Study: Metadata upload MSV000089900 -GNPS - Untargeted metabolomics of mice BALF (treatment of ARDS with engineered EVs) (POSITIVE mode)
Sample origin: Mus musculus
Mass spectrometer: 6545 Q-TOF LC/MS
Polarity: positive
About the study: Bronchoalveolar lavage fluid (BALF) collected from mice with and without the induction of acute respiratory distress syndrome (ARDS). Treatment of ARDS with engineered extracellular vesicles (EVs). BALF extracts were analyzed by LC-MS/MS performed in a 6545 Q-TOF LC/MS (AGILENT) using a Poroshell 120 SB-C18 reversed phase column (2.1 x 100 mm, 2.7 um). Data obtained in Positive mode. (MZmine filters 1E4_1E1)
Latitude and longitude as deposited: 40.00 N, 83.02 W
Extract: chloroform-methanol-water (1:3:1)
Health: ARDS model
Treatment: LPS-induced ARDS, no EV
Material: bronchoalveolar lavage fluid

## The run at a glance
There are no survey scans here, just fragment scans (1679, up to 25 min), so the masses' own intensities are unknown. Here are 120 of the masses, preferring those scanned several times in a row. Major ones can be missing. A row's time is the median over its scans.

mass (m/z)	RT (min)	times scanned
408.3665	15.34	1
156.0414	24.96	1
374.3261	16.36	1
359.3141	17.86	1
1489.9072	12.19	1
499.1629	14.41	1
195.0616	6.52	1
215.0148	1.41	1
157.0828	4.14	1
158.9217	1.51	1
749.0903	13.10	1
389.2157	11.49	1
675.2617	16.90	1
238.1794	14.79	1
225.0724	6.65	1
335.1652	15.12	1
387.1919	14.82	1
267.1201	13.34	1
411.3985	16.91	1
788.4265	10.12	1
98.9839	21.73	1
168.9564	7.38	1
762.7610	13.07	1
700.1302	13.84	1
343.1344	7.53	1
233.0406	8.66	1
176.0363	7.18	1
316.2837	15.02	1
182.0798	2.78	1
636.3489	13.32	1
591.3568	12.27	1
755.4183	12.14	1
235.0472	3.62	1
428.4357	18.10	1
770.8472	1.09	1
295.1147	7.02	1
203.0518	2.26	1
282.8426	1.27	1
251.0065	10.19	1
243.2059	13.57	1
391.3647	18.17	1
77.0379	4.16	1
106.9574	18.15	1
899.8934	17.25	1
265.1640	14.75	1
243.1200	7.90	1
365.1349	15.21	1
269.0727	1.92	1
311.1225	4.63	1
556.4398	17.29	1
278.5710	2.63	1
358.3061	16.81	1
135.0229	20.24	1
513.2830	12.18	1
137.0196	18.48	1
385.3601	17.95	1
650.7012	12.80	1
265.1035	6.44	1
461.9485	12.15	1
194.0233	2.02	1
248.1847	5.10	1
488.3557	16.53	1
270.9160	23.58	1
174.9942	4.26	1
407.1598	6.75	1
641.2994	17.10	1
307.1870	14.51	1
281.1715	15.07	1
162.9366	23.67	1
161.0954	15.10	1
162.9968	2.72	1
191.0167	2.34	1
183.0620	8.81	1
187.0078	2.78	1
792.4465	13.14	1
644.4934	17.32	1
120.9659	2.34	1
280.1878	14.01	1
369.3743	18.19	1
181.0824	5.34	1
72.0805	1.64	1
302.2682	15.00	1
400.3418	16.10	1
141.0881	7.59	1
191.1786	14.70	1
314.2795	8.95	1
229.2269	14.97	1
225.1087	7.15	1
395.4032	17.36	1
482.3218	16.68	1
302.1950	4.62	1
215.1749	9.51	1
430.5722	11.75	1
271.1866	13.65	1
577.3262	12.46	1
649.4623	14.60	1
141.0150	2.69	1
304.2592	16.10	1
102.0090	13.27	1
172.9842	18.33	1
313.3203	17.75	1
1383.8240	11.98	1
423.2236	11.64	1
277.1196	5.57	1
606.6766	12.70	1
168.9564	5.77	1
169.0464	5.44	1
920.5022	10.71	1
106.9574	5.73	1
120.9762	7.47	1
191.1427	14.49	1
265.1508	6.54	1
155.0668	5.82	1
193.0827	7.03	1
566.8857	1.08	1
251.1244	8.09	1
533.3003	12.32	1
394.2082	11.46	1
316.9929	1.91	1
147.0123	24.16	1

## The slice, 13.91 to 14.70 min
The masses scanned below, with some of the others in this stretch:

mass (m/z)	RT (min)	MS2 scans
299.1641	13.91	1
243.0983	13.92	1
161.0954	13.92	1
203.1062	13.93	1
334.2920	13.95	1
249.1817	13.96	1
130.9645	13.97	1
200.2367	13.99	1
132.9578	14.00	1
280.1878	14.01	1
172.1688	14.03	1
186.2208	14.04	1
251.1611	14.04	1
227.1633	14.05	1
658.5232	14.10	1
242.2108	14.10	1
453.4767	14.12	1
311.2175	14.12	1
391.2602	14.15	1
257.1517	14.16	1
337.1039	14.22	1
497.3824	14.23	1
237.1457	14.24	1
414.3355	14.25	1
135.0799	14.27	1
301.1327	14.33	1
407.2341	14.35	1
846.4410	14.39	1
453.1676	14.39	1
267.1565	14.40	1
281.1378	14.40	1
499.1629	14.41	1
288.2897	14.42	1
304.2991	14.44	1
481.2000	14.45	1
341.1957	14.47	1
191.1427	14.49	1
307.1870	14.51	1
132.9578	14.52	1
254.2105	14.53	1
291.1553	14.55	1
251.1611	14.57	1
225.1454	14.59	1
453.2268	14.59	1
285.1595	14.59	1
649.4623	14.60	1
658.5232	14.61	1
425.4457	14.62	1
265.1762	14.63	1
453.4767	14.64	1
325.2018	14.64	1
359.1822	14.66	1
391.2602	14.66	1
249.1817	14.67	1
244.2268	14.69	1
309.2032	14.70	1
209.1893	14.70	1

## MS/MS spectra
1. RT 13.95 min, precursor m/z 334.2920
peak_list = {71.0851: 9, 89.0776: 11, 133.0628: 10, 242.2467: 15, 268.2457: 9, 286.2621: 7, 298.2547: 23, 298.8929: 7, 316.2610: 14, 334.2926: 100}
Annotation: Ion formula probably C18H40NO4+. A better scan would help confirm this.

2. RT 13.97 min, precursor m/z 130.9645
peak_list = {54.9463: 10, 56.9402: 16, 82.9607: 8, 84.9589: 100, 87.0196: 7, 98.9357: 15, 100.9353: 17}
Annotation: Likely inorganic or metal-containing ion.

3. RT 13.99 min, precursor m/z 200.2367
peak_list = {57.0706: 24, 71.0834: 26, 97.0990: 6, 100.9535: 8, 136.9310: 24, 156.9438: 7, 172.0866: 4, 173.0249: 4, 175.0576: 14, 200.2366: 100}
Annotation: Ion formula probably C13H30N+.

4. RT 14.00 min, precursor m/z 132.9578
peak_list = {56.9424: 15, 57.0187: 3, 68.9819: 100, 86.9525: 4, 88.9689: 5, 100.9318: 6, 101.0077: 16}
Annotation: Likely inorganic or metal-containing ion.

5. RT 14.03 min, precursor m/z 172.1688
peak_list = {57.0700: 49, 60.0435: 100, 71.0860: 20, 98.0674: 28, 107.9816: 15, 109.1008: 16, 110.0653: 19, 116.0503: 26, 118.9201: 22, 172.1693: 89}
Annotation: Likely formula C10H21NO ([M+H]+, ion C10H22NO+).
Assigned peaks: 57.0700: C4H9+ | 60.0435: C2H6NO+ | 71.0860: C5H11+ | 109.1008: C8H13+ | 172.1693: precursor

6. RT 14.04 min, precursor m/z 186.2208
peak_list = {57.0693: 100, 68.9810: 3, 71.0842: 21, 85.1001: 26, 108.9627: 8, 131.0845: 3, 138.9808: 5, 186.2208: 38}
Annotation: The ion is C12H28N+. Likely class: Organonitrogen compounds.
Assigned peaks: 57.0693: C4H9+ | 71.0842: C5H11+ | 85.1001: C6H13+ | 186.2208: precursor

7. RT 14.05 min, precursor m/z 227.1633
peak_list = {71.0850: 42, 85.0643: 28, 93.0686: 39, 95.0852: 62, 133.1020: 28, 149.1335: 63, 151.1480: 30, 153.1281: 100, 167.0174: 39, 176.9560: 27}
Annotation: Ion formula probably C13H23O3+.
Assigned peaks: 71.0850: C5H11+ | 85.0643: C5H9O+ | 93.0686: C7H9+ | 95.0852: C7H11+ | 133.1020: C10H13+ | 149.1335: C11H17+ (loss of C2H6O3) | 151.1480: C11H19+ (loss of C2H4O3) | 153.1281: C10H17O+ (loss of C3H6O2)
Candidates for C13H22O3 [M+H]+, with the chance of each: Methyl dihydrojasmonate, CCCCCC1C(=O)CCC1CC(=O)OC 0.36 | methyl 2-[2-(3-methylbutyl)-3-oxocyclopentyl]acetate, COC(=O)CC1CCC(=O)C1CCC(C)C 0.07 | something else 0.57

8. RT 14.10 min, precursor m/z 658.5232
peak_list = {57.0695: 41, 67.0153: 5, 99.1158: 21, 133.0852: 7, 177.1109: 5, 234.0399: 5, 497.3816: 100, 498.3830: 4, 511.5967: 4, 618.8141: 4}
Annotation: Tentatively CCCCC(CC)C(=O)OCC(COC(=O)C(CC)CCCC)(COC(=O)C(CC)CCCC)COC(=O)C(CC)CCCC (C37H68O8, [M+NH4]+).
Assigned peaks: 57.0695: C4H9+ | 99.1158: C7H15+ | 497.3816: C29H53O6+
Candidates for C37H68O8 [M+NH4]+, with the chance of each: CCCCC(CC)C(=O)OCC(COC(=O)C(CC)CCCC)(COC(=O)C(CC)CCCC)COC(=O)C(CC)CCCC 0.50 | something else 0.50

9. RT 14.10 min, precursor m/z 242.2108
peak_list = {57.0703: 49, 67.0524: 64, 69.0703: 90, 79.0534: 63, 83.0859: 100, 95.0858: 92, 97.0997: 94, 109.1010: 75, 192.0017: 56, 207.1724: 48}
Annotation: Ion formula probably C14H28NO2+.
Assigned peaks: 57.0703: C4H9+ | 67.0524: C5H7+ | 69.0703: C5H9+ | 79.0534: C6H7+ | 83.0859: C6H11+ | 95.0858: C7H11+ | 97.0997: C7H13+ | 109.1010: C8H13+ | 207.1724: C14H23O+ (loss of H2O + NH3)

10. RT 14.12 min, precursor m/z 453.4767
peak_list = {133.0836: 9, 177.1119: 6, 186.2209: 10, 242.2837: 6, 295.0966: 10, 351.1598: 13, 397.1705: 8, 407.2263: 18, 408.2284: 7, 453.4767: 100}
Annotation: No formula scored well. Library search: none.

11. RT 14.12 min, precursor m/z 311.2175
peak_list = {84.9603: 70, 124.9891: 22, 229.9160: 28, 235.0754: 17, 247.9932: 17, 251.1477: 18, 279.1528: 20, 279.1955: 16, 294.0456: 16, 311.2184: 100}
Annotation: No formula scored well. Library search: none.

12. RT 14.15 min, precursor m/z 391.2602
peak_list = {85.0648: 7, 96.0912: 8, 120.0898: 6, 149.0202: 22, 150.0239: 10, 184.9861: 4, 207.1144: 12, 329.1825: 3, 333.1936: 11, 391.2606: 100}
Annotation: The ion is C25H36NaO2+. Another ion of the same compound would help confirm this.

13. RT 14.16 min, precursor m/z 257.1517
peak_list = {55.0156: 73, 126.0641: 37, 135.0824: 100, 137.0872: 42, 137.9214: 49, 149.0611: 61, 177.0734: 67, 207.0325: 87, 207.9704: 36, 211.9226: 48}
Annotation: Ion formula probably C17H21O2+. A better scan would help confirm this. Much of the strong signal is not assigned to this ion.

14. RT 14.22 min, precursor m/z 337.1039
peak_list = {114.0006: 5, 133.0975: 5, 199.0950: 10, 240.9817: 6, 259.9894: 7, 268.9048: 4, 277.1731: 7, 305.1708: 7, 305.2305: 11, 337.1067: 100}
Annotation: Ion formula probably C18H18NaO5+. Another ion of the same compound would help confirm this.

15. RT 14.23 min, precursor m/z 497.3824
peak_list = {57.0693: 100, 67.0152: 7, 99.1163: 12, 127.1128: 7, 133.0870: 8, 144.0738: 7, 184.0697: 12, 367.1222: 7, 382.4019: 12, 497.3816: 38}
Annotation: No formula scored well. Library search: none.

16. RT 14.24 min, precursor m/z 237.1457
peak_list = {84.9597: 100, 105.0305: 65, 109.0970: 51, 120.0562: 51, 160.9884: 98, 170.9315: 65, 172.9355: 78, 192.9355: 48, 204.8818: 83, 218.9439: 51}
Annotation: No formula scored well. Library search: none.

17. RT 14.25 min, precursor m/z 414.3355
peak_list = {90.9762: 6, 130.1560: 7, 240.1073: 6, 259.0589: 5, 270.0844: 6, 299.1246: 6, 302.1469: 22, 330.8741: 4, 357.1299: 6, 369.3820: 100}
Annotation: Ion formula probably C27H44NO2+. A better scan would help confirm this. Much of the strong signal is not assigned to this ion.

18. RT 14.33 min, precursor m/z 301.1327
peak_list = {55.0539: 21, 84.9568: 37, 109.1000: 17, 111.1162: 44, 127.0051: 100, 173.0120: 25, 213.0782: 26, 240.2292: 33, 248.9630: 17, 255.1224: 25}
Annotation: No formula scored well. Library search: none.

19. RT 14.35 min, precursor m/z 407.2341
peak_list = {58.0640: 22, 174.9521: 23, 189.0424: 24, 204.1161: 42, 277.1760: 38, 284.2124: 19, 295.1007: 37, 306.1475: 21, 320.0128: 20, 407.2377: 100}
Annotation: No formula scored well. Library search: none.

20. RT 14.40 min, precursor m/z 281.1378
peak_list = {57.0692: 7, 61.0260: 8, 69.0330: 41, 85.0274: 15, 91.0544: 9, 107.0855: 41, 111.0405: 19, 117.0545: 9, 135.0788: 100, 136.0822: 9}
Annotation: The ion is C15H21O5+.
Assigned peaks: 57.0692: C4H9+ | 69.0330: C4H5O+ | 85.0274: C4H5O2+ | 91.0544: C7H7+ | 107.0855: C8H11+ | 117.0545: C5H9O3+ | 135.0788: C9H11O+
Candidates for C15H22O6 [M+H-H2O]+, with the chance of each: Cc1ccc(C2OC(CO)C(O)C(C(O)CO)O2)cc1C 0.27 | Cc1ccc(C2OCC(O)C(C(O)C(O)CO)O2)cc1C 0.09 | Cc1ccc(C2OCC(O)C(C(O)C(O)CO)O2)c(C)c1 0.07 | something else 0.57

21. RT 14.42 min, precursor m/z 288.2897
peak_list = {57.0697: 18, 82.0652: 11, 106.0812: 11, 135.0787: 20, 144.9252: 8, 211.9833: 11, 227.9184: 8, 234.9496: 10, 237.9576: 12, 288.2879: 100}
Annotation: Ion formula probably C17H38NO2+.

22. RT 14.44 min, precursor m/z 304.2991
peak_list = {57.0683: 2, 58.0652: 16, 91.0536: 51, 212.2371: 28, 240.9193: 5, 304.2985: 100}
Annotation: [M]+ of C21H38N: Benzododecinium, CCCCCCCCCCCC[N+](C)(C)Cc1ccccc1, or an isomer much like it. Likely class: Benzene and substituted derivatives.
Assigned peaks: 57.0683: C4H9+ | 58.0652: C3H8N+ | 91.0536: C7H7+ | 212.2371: C14H30N+ (loss of C7H8) | 304.2985: precursor

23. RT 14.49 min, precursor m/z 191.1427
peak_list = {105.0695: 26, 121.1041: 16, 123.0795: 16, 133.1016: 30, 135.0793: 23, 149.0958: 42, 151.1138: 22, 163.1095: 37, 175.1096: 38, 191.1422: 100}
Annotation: The ion is C13H19O+.
Assigned peaks: 105.0695: C8H9+ (loss of C5H10O) | 123.0795: C8H11O+ (loss of C5H8) | 133.1016: C10H13+ (loss of C3H6O) | 135.0793: C9H11O+ (loss of C4H8) | 149.0958: C10H13O+ (loss of C3H6) | 163.1095: C11H15O+ (loss of C2H4) | 175.1096: C12H15O+ (loss of CH4) | 191.1422: precursor

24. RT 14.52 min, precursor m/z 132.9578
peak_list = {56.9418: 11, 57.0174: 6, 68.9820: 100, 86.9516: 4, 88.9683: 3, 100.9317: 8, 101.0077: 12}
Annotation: Likely inorganic or metal-containing ion.

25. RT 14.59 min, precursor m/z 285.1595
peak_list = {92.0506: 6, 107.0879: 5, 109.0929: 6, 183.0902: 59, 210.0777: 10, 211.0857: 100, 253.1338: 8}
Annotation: Likely formula C17H20N2O2 ([M+H]+, ion C17H21N2O2+).
Assigned peaks: 92.0506: C6H6N+ | 183.0902: C12H11N2+ | 211.0857: C13H11N2O+ (loss of C4H10O) | 253.1338: C16H17N2O+ (loss of CH4O)

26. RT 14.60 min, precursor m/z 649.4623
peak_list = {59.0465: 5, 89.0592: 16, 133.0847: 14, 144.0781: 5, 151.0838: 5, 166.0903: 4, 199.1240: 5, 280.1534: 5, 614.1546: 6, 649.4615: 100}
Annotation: No formula scored well. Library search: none.

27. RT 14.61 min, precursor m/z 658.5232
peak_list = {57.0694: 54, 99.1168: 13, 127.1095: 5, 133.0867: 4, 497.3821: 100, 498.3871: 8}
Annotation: Likely formula C37H68O8 ([M+NH4]+, ion C37H72NO8+). Likely class: Carboxylic acids and derivatives.
Assigned peaks: 57.0694: C4H9+ | 99.1168: C7H15+ | 127.1095: C8H15O+ | 497.3821: C29H53O6+
Candidates for C37H68O8 [M+NH4]+, with the chance of each: CCCCC(CC)C(=O)OCC(COC(=O)C(CC)CCCC)(COC(=O)C(CC)CCCC)COC(=O)C(CC)CCCC 0.43 | CCCC(CCC)C(=O)OCC(COC(=O)C(CCC)CCC)(COC(=O)C(CCC)CCC)COC(=O)C(CCC)CCC 0.13 | CC(C)C(C(=O)OCC(COC(=O)C(C(C)C)C(C)C)(COC(=O)C(C(C)C)C(C)C)COC(=O)C(C(C)C)C(C)C)C(C)C 0.05 | [3-octanoyloxy-2,2-bis(octanoyloxymethyl)propyl] octanoate, CCCCCCCC(=O)OCC(COC(=O)CCCCCCC)(COC(=O)CCCCCCC)COC(=O)CCCCCCC 0.04 | something else 0.35

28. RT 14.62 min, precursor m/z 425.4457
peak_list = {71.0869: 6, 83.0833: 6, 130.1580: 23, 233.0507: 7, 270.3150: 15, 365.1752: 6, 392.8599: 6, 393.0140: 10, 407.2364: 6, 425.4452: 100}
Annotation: No formula scored well. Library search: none.

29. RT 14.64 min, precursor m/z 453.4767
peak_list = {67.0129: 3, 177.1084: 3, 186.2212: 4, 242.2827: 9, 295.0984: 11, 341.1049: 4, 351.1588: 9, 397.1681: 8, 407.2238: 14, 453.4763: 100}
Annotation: No formula scored well. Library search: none.

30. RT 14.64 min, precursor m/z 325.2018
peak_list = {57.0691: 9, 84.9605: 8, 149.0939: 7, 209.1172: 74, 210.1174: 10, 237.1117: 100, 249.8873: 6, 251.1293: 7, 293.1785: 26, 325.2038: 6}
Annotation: Ion formula probably C18H29O5+. A better scan would help confirm this.
Assigned peaks: 57.0691: C4H9+ | 149.0939: C10H13O+ | 209.1172: C12H17O3+ | 237.1117: C13H17O4+ (loss of C5H12O) | 251.1293: C14H19O4+ (loss of C4H10O)

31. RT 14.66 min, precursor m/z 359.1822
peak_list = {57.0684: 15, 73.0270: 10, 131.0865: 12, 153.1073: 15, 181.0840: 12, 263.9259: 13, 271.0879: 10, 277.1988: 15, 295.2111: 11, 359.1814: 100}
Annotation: No formula scored well. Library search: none.

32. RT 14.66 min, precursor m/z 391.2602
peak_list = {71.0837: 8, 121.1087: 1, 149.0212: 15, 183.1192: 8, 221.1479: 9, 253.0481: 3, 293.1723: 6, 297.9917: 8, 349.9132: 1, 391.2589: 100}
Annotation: Ion formula probably C25H36NaO2+. Another ion of the same compound would help confirm this.

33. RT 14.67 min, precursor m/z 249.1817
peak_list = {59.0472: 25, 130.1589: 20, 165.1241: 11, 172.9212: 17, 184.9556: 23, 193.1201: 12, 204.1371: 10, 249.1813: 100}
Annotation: Ion formula probably C14H26NaO2+. Another ion of the same compound would help confirm this.

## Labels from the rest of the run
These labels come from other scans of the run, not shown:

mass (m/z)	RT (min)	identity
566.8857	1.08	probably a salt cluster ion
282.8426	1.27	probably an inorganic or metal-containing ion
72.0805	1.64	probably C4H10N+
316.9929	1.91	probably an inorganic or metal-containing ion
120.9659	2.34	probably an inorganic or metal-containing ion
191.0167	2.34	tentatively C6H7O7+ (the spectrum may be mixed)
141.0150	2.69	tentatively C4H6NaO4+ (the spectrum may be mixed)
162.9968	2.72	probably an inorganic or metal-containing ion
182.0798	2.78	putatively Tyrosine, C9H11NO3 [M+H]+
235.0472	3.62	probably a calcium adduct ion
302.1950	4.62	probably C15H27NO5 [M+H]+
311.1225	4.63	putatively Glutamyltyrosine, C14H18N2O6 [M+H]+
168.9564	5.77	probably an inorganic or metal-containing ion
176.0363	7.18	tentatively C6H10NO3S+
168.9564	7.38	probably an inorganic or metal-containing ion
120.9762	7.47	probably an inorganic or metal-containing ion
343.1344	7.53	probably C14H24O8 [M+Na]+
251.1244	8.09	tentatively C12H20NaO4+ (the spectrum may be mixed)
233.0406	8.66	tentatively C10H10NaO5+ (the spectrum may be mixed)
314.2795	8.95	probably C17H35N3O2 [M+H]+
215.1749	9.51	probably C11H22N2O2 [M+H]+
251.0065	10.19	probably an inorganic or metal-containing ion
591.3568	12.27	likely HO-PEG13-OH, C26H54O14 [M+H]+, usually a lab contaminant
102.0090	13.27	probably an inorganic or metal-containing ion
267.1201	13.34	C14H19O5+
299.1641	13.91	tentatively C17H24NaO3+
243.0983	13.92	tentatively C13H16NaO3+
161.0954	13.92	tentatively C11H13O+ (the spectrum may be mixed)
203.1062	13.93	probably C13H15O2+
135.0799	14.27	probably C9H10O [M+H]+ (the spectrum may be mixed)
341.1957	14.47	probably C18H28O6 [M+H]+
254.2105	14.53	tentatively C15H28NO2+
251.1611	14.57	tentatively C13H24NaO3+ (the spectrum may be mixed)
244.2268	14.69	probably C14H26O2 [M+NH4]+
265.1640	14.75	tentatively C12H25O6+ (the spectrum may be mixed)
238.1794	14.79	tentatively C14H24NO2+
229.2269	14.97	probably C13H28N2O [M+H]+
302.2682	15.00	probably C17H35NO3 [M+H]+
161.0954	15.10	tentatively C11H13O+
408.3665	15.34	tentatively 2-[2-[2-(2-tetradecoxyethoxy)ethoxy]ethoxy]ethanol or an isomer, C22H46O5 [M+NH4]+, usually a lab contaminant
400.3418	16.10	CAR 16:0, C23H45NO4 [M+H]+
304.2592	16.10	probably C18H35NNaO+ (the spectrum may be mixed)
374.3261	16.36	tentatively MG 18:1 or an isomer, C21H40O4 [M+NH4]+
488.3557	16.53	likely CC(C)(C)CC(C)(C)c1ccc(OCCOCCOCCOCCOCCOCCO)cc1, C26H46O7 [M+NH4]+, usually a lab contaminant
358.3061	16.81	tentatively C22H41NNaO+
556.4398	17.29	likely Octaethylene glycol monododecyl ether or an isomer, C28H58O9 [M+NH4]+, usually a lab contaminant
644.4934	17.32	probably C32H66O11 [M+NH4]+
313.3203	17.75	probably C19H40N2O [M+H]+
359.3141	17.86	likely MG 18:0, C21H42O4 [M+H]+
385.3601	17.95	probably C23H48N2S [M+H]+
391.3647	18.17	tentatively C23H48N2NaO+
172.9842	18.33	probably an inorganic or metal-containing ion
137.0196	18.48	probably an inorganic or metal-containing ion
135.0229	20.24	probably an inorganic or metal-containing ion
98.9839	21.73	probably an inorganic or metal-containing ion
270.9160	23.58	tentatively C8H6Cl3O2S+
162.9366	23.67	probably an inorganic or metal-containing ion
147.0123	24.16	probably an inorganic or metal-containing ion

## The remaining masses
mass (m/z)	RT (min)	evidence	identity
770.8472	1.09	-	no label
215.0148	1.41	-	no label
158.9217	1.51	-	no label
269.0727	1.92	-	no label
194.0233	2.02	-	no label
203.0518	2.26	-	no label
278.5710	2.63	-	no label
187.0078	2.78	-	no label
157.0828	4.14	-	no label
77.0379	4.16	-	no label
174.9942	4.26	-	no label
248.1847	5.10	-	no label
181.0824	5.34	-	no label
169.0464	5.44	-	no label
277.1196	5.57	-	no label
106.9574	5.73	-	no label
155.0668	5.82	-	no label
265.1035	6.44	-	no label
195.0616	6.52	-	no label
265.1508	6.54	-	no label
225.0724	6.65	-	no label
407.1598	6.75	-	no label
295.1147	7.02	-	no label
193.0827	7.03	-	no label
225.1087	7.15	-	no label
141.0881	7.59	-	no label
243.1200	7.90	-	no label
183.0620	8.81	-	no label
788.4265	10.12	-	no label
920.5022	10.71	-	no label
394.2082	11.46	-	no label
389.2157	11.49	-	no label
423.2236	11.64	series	likely an ethoxylated polymer, in a series 44.026 Da apart in neutral mass
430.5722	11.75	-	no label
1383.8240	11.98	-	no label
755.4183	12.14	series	likely an ethoxylated polymer, in a series 44.026 Da apart in neutral mass
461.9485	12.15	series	likely an ethoxylated polymer, in a series 44.026 Da apart in neutral mass
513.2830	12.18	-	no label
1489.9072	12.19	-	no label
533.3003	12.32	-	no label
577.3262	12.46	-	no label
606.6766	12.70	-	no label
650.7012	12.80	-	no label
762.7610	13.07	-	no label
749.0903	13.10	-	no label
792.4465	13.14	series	likely an ethoxylated polymer, in a series 44.026 Da apart in neutral mass
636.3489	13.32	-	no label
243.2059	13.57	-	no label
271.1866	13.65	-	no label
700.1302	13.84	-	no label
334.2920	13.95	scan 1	tentatively C18H40NO4+
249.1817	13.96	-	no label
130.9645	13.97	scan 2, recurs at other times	probably an inorganic or metal-containing ion (perhaps background, or a peak's tail)
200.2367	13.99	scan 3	tentatively C13H30N+
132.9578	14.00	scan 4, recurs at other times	probably an inorganic or metal-containing ion (perhaps background, or a peak's tail)
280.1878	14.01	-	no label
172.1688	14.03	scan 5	probably C10H21NO [M+H]+
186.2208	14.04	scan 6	C12H28N+
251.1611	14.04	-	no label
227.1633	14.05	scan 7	tentatively C13H23O3+
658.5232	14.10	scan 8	tentatively CCCCC(CC)C(=O)OCC(COC(=O)C(CC)CCCC)(COC(=O)C(CC)CCCC)COC(=O)C(CC)CCCC, C37H68O8 [M+NH4]+, usually a lab contaminant
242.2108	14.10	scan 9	tentatively C14H28NO2+
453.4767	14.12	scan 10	no label
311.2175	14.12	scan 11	no label
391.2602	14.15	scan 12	probably C25H36NaO2+
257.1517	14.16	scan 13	tentatively C17H21O2+ (the spectrum may be mixed)
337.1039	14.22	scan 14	tentatively C18H18NaO5+
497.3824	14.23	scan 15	no label
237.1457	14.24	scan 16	no label
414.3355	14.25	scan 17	tentatively C27H44NO2+ (the spectrum may be mixed)
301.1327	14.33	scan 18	no label
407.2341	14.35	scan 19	no label
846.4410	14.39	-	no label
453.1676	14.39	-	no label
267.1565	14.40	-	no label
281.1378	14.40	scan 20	C15H21O5+
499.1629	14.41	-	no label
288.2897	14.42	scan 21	tentatively C17H38NO2+
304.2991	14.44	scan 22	Benzododecinium or an isomer, C21H38N [M]+, usually a lab contaminant
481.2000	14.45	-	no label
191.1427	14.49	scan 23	C13H19O+
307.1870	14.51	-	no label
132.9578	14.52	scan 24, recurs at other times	probably an inorganic or metal-containing ion (perhaps background, or a peak's tail)
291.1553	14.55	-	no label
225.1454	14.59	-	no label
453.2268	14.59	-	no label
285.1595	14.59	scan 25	probably C17H20N2O2 [M+H]+
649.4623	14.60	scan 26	no label
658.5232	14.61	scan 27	probably C37H68O8 [M+NH4]+
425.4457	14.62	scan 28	no label
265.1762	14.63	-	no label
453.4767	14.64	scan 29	no label
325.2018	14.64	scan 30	tentatively C18H29O5+
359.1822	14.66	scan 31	no label
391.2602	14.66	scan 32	tentatively C25H36NaO2+
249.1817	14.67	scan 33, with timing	probably [M+Na]+ of the molecule that gives 244.2268 (C14H26O2)
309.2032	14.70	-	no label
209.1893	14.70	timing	probably [M+H-H2O]+ of the molecule that gives 244.2268 (C14H26O2)
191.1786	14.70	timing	probably [M+H-2H2O]+ of the molecule that gives 244.2268 (C14H26O2)
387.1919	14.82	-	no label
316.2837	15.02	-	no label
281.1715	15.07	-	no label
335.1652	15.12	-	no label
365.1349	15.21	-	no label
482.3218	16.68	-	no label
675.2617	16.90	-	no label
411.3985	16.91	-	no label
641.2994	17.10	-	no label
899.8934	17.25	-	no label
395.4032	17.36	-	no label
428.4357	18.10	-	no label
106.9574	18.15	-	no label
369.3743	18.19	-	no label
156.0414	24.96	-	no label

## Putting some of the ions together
- At 14.69 min, 4 masses probably come from one molecule, C14H26O2: 244.2268 [M+NH4]+, 249.1817 [M+Na]+, 209.1893 [M+H-H2O]+ and 191.1786 [M+H-2H2O]+.